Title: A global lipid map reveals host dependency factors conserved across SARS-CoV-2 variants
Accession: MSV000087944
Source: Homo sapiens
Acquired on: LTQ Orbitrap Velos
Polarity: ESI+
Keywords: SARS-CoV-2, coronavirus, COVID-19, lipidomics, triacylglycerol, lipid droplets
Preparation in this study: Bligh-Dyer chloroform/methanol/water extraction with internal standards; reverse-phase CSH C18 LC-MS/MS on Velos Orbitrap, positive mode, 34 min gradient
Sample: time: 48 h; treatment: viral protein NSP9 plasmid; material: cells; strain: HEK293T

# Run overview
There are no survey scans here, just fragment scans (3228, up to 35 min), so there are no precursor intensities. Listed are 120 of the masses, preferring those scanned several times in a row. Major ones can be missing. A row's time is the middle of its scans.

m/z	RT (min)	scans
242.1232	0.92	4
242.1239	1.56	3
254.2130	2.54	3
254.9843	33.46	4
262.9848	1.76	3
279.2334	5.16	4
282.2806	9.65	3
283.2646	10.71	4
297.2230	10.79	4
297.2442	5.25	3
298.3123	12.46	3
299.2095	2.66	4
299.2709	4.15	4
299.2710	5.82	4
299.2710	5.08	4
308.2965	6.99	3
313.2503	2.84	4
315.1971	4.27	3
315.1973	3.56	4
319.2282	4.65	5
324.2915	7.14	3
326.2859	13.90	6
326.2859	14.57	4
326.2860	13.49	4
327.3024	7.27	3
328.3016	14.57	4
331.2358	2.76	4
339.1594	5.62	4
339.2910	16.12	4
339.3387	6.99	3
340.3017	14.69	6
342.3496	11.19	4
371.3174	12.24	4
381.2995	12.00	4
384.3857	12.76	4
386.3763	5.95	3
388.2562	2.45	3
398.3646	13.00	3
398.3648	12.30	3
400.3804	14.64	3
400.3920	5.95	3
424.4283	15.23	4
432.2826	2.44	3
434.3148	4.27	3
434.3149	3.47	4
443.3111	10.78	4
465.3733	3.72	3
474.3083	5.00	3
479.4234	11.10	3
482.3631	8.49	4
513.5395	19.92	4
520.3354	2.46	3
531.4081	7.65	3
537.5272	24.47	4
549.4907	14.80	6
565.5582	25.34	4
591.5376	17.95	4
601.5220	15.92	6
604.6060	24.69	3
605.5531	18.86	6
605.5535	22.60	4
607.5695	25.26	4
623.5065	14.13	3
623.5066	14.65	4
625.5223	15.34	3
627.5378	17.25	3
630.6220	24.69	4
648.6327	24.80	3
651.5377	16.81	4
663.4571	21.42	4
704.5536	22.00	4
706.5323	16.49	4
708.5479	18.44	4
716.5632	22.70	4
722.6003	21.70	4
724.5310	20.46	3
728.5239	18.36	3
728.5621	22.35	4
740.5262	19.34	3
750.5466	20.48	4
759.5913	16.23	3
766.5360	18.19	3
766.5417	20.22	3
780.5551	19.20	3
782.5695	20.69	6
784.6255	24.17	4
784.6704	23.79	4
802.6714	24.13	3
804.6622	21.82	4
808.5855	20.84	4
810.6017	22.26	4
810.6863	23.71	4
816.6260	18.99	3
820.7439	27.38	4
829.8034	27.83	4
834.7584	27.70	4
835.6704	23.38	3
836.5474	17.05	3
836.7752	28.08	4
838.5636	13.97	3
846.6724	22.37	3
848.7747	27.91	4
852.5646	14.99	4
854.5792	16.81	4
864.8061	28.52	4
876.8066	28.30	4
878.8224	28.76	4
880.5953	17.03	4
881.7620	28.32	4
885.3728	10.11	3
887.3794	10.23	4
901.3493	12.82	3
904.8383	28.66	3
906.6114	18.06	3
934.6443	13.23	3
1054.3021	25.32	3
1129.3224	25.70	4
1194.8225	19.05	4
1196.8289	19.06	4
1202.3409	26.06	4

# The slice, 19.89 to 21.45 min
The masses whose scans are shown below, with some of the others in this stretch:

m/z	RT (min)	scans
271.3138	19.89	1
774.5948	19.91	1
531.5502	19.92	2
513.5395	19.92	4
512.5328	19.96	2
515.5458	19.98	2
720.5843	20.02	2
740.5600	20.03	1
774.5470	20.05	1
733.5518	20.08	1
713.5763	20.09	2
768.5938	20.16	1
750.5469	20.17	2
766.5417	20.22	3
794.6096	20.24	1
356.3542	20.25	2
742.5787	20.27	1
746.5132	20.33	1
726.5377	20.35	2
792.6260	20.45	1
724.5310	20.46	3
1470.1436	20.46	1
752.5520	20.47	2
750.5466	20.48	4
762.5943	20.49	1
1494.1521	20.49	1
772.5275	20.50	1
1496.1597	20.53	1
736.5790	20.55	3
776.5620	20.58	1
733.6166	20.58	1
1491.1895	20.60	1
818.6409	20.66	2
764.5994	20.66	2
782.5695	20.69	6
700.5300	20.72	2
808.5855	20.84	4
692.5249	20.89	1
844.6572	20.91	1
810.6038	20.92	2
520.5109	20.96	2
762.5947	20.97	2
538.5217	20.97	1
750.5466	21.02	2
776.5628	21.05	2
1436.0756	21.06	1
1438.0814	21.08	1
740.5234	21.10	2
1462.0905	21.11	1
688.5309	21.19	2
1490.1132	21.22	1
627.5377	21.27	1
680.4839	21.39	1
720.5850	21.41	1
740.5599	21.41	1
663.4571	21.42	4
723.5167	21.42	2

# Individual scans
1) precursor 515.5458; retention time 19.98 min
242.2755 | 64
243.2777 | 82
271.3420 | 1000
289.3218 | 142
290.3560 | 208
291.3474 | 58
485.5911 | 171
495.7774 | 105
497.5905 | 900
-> Likely inorganic or metal-containing ion. A better scan would help confirm this.

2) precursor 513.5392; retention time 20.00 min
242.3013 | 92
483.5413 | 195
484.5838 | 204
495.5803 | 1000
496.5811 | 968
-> Likely inorganic or metal-containing ion.

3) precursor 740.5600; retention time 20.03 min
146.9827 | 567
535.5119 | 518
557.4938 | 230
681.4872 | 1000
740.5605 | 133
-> A weak lead: PC O-32:1, C40H80NO7P, [M+Na]+.
Assigned peaks: m/z 740.5605 precursor; m/z 681.4872 C37H71NaO7P+; m/z 557.4938 C35H66NaO3+; m/z 535.5119 C35H67O3+; m/z 146.9827 C2H5NaO4P+

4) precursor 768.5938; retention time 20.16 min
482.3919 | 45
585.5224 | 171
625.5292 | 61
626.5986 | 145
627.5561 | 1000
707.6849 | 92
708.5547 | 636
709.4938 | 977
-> Ion formula probably C44H83NO7P+. Some main peaks are unassigned, so the spectrum may be mixed.

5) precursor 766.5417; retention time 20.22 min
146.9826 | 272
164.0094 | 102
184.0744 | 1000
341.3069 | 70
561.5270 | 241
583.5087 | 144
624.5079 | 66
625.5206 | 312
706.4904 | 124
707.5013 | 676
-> Composition C43H77NO8P+; not identified further.

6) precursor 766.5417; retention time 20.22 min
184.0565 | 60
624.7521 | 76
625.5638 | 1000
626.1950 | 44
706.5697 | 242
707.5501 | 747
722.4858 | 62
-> Ion formula probably C43H77NO8P+.

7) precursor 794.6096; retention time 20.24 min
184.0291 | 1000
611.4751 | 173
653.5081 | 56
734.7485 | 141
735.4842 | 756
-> Ion formula probably C46H85NO7P+. A better scan would help confirm this.

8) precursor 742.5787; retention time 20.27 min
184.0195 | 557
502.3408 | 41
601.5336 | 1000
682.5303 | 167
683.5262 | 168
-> Ion formula probably C42H81NO7P+. A better scan would help confirm this.
Assigned peaks: m/z 683.5262 C39H74NO6P+•; m/z 601.5336 C36H74O4P+

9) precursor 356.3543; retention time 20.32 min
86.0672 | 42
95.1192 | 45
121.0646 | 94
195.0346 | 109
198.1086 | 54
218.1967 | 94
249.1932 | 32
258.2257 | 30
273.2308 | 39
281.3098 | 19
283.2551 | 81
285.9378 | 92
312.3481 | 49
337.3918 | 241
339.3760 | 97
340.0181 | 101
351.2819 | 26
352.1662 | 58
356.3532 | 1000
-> Composition C22H46NO2+; not identified further. A better scan would help confirm this.

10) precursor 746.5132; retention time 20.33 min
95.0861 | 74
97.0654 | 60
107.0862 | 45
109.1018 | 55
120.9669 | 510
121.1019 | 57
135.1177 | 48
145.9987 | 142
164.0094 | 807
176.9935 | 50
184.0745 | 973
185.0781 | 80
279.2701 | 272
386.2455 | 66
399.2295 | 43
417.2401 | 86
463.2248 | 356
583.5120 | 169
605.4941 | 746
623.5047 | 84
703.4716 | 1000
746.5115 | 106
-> Ion formula probably C41H74NNaO7P+. Class: Glycerophospholipids. A better scan would help confirm this.
Assigned peaks: m/z 746.5115 precursor; m/z 703.4716 C39H69NaO7P+; m/z 583.5120 C39H67O3+; m/z 463.2248 C23H37NaO6P+; m/z 417.2401 C19H39NaO6P+; m/z 399.2295 C19H37NaO5P+; m/z 386.2455 C18H38NNaO4P+; m/z 279.2701 C19H35O+; m/z 176.9935 C3H7NaO5P+; m/z 164.0094 C2H8NNaO4P+; m/z 145.9987 C2H6NNaO3P+; m/z 135.1177 C10H15+; m/z 121.1019 C9H13+; m/z 109.1018 C8H13+; m/z 107.0862 C8H11+; m/z 97.0654 C6H9O+; m/z 95.0861 C7H11+

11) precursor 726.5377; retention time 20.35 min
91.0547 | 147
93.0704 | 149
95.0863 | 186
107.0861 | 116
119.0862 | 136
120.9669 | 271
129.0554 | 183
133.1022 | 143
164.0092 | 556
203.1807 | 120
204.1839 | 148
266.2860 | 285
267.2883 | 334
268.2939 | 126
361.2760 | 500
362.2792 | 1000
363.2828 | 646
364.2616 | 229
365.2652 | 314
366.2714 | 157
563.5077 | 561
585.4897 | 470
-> Ion formula probably C41H75NO7P+. What was isolated is the M+2 isotope of that ion.

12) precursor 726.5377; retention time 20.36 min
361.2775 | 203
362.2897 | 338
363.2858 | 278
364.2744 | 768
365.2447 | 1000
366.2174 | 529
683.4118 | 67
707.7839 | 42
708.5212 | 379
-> Ion formula probably C41H75NO7P+. What was isolated is the M+2 isotope of that ion.

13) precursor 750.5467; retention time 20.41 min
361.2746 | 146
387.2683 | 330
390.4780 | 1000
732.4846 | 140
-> Ion formula probably C43H77NO7P+. Some main peaks are unassigned, so the spectrum may be mixed.

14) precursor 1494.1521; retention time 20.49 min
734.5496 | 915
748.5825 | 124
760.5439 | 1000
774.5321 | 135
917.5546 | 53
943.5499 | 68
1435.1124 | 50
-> Ion formula probably C80H164N2NaO16P2+. This ion alone may not settle the call. Some main peaks are unassigned, so the spectrum may be mixed.

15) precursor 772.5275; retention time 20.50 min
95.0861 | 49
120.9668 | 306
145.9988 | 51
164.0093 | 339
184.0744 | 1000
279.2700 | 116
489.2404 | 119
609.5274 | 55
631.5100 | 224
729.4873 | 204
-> Ion formula probably C43H76NNaO7P+. Class: Glycerophospholipids.
Assigned peaks: m/z 729.4873 C41H71NaO7P+; m/z 489.2404 C25H39NaO6P+; m/z 279.2700 C19H35O+; m/z 164.0093 C2H8NNaO4P+; m/z 145.9988 C2H6NNaO3P+; m/z 95.0861 C7H11+

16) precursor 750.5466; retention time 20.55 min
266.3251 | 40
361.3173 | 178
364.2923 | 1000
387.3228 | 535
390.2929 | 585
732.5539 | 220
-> Ion formula probably C43H77NO7P+. A better scan would help confirm this.

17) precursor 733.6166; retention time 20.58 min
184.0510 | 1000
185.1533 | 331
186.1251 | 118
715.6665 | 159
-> Ion formula probably C41H84N2O6P+. What was isolated is the M+2 isotope of that ion.

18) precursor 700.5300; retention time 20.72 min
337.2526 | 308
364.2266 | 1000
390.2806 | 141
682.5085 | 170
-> Composition C39H75NO7P+; not identified further. Class: Glycerophospholipids. A better scan would help confirm this.
Assigned peaks: m/z 364.2266 C17H35NO5P+; m/z 337.2526 C17H38O4P+

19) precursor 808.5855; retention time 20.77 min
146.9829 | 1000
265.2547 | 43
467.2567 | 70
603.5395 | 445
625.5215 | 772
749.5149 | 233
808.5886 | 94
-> Composition C44H84NNaO8P+; not identified further. Class: Glycerophospholipids.
Assigned peaks: m/z 808.5886 precursor; m/z 749.5149 C41H75NaO8P+; m/z 603.5395 C39H71O4+; m/z 467.2567 C23H41NaO6P+; m/z 265.2547 C18H33O+; m/z 146.9829 C2H5NaO4P+

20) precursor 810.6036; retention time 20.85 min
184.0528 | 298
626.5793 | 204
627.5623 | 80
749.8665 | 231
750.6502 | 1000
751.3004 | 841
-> Ion formula probably C46H85NO8P+. Some main peaks are unassigned, so the spectrum may be mixed.

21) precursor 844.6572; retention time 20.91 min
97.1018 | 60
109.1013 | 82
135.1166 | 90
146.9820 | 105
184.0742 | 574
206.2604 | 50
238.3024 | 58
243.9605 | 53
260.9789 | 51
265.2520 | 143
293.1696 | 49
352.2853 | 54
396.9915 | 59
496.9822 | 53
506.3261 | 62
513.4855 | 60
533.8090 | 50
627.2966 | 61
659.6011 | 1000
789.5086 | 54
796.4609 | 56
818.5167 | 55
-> Low-mass fragments fit 109.1013 C8H13+, 97.1018 C7H13+. No confident formula. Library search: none.

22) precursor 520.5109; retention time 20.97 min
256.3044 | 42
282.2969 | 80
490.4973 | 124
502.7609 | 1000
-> Ion formula probably C34H66NO2+. A better scan would help confirm this. Some main peaks are unassigned, so the spectrum may be mixed.

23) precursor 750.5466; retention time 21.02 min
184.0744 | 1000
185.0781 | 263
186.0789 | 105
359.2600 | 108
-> Ion formula probably C43H77NO7P+. Class: Glycerophospholipids.
Assigned peaks: m/z 359.2600 C23H35O3+; m/z 184.0744 C5H15NO4P+

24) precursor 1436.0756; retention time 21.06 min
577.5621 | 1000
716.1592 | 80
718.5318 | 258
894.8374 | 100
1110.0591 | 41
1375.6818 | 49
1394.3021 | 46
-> Ion formula probably C78H153N2O16P2+. This ion alone may not settle the call. Some main peaks are unassigned, so the spectrum may be mixed.

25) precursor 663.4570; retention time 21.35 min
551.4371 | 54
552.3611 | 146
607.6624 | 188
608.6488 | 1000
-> Composition C42H64O4P+; not identified further. A better scan would help confirm this. Some main peaks are unassigned, so the spectrum may be mixed.

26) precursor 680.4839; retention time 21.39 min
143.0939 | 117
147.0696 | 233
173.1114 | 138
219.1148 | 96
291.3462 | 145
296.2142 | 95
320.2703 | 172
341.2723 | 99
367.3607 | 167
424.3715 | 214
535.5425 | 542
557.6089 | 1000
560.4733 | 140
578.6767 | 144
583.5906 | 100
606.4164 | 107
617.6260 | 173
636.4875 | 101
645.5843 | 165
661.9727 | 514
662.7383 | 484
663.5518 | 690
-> Ion formula probably C42H67NO4P+. This ion alone may not settle the call. Some main peaks are unassigned, so the spectrum may be mixed.

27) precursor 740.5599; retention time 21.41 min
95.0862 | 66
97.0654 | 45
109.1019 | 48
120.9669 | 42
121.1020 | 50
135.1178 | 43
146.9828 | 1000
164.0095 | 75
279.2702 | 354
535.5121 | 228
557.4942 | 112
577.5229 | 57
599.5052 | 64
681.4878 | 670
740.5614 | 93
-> C40H80NNaO7P+; most likely C40H80NO7P as [M+Na]+. No structure assigned. Class: Glycerophospholipids.
Assigned peaks: m/z 740.5614 precursor; m/z 681.4878 C37H71NaO7P+; m/z 577.5229 C37H69O4+; m/z 535.5121 C35H67O3+; m/z 279.2702 C19H35O+; m/z 164.0095 C2H8NNaO4P+; m/z 146.9828 C2H5NaO4P+; m/z 135.1178 C10H15+; m/z 121.1020 C9H13+; m/z 109.1019 C8H13+; m/z 97.0654 C6H9O+; m/z 95.0862 C7H11+

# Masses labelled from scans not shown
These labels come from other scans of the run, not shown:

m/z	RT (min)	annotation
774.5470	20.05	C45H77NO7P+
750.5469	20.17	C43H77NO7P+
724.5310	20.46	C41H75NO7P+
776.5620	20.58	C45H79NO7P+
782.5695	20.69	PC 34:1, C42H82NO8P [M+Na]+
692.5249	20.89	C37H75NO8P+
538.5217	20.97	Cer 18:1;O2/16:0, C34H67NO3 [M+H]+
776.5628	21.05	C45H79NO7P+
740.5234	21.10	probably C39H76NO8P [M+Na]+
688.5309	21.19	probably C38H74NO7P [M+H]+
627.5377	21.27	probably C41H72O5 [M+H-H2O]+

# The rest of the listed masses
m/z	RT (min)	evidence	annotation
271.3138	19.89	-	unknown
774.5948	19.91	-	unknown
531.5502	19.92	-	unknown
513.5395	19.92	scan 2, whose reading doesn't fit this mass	unknown
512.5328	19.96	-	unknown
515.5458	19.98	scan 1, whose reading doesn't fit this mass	unknown
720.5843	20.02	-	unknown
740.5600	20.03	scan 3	tentatively PC O-32:1, C40H80NO7P [M+Na]+
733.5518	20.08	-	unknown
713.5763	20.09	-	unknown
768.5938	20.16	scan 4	tentatively C44H83NO7P+ (the spectrum may be mixed)
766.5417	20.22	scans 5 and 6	probably C43H77NO8P+
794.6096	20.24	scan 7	tentatively C46H85NO7P+
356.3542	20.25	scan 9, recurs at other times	probably C22H46NO2+ (perhaps background, or a peak's tail)
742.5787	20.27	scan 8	tentatively C42H81NO7P+
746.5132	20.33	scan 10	tentatively C41H74NNaO7P+
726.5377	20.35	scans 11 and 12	perhaps an isotope peak of C41H75NO7P+
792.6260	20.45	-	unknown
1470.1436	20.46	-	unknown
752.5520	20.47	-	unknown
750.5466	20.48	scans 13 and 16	tentatively C43H77NO7P+ (the spectrum may be mixed)
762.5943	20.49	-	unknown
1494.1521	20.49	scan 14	tentatively C80H164N2NaO16P2+ (the spectrum may be mixed)
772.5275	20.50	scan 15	tentatively C43H76NNaO7P+
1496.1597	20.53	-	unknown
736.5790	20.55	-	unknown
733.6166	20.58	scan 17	perhaps an isotope peak of C41H84N2O6P+
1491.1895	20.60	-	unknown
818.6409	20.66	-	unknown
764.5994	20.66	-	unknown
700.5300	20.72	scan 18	probably C39H75NO7P+
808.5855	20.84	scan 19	C44H84NNaO8P+
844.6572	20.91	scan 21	unknown
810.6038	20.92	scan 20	tentatively C46H85NO8P+ (the spectrum may be mixed)
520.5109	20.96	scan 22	tentatively C34H66NO2+ (the spectrum may be mixed)
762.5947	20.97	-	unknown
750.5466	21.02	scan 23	tentatively C43H77NO7P+
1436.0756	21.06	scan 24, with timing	probably [2M+H]+ of the molecule that gives 740.5234 (C39H76NO8P)
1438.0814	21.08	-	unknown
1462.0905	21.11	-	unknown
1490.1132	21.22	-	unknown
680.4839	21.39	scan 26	tentatively C42H67NO4P+ (the spectrum may be mixed)
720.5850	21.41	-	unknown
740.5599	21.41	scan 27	probably C40H80NO7P [M+Na]+
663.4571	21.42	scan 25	probably C42H64O4P+ (the spectrum may be mixed)
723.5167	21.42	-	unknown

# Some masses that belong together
- At 21.10 min, 2 masses probably come from one molecule, C39H76NO8P: 740.5234 [M+Na]+ and 1436.0756 [2M+H]+.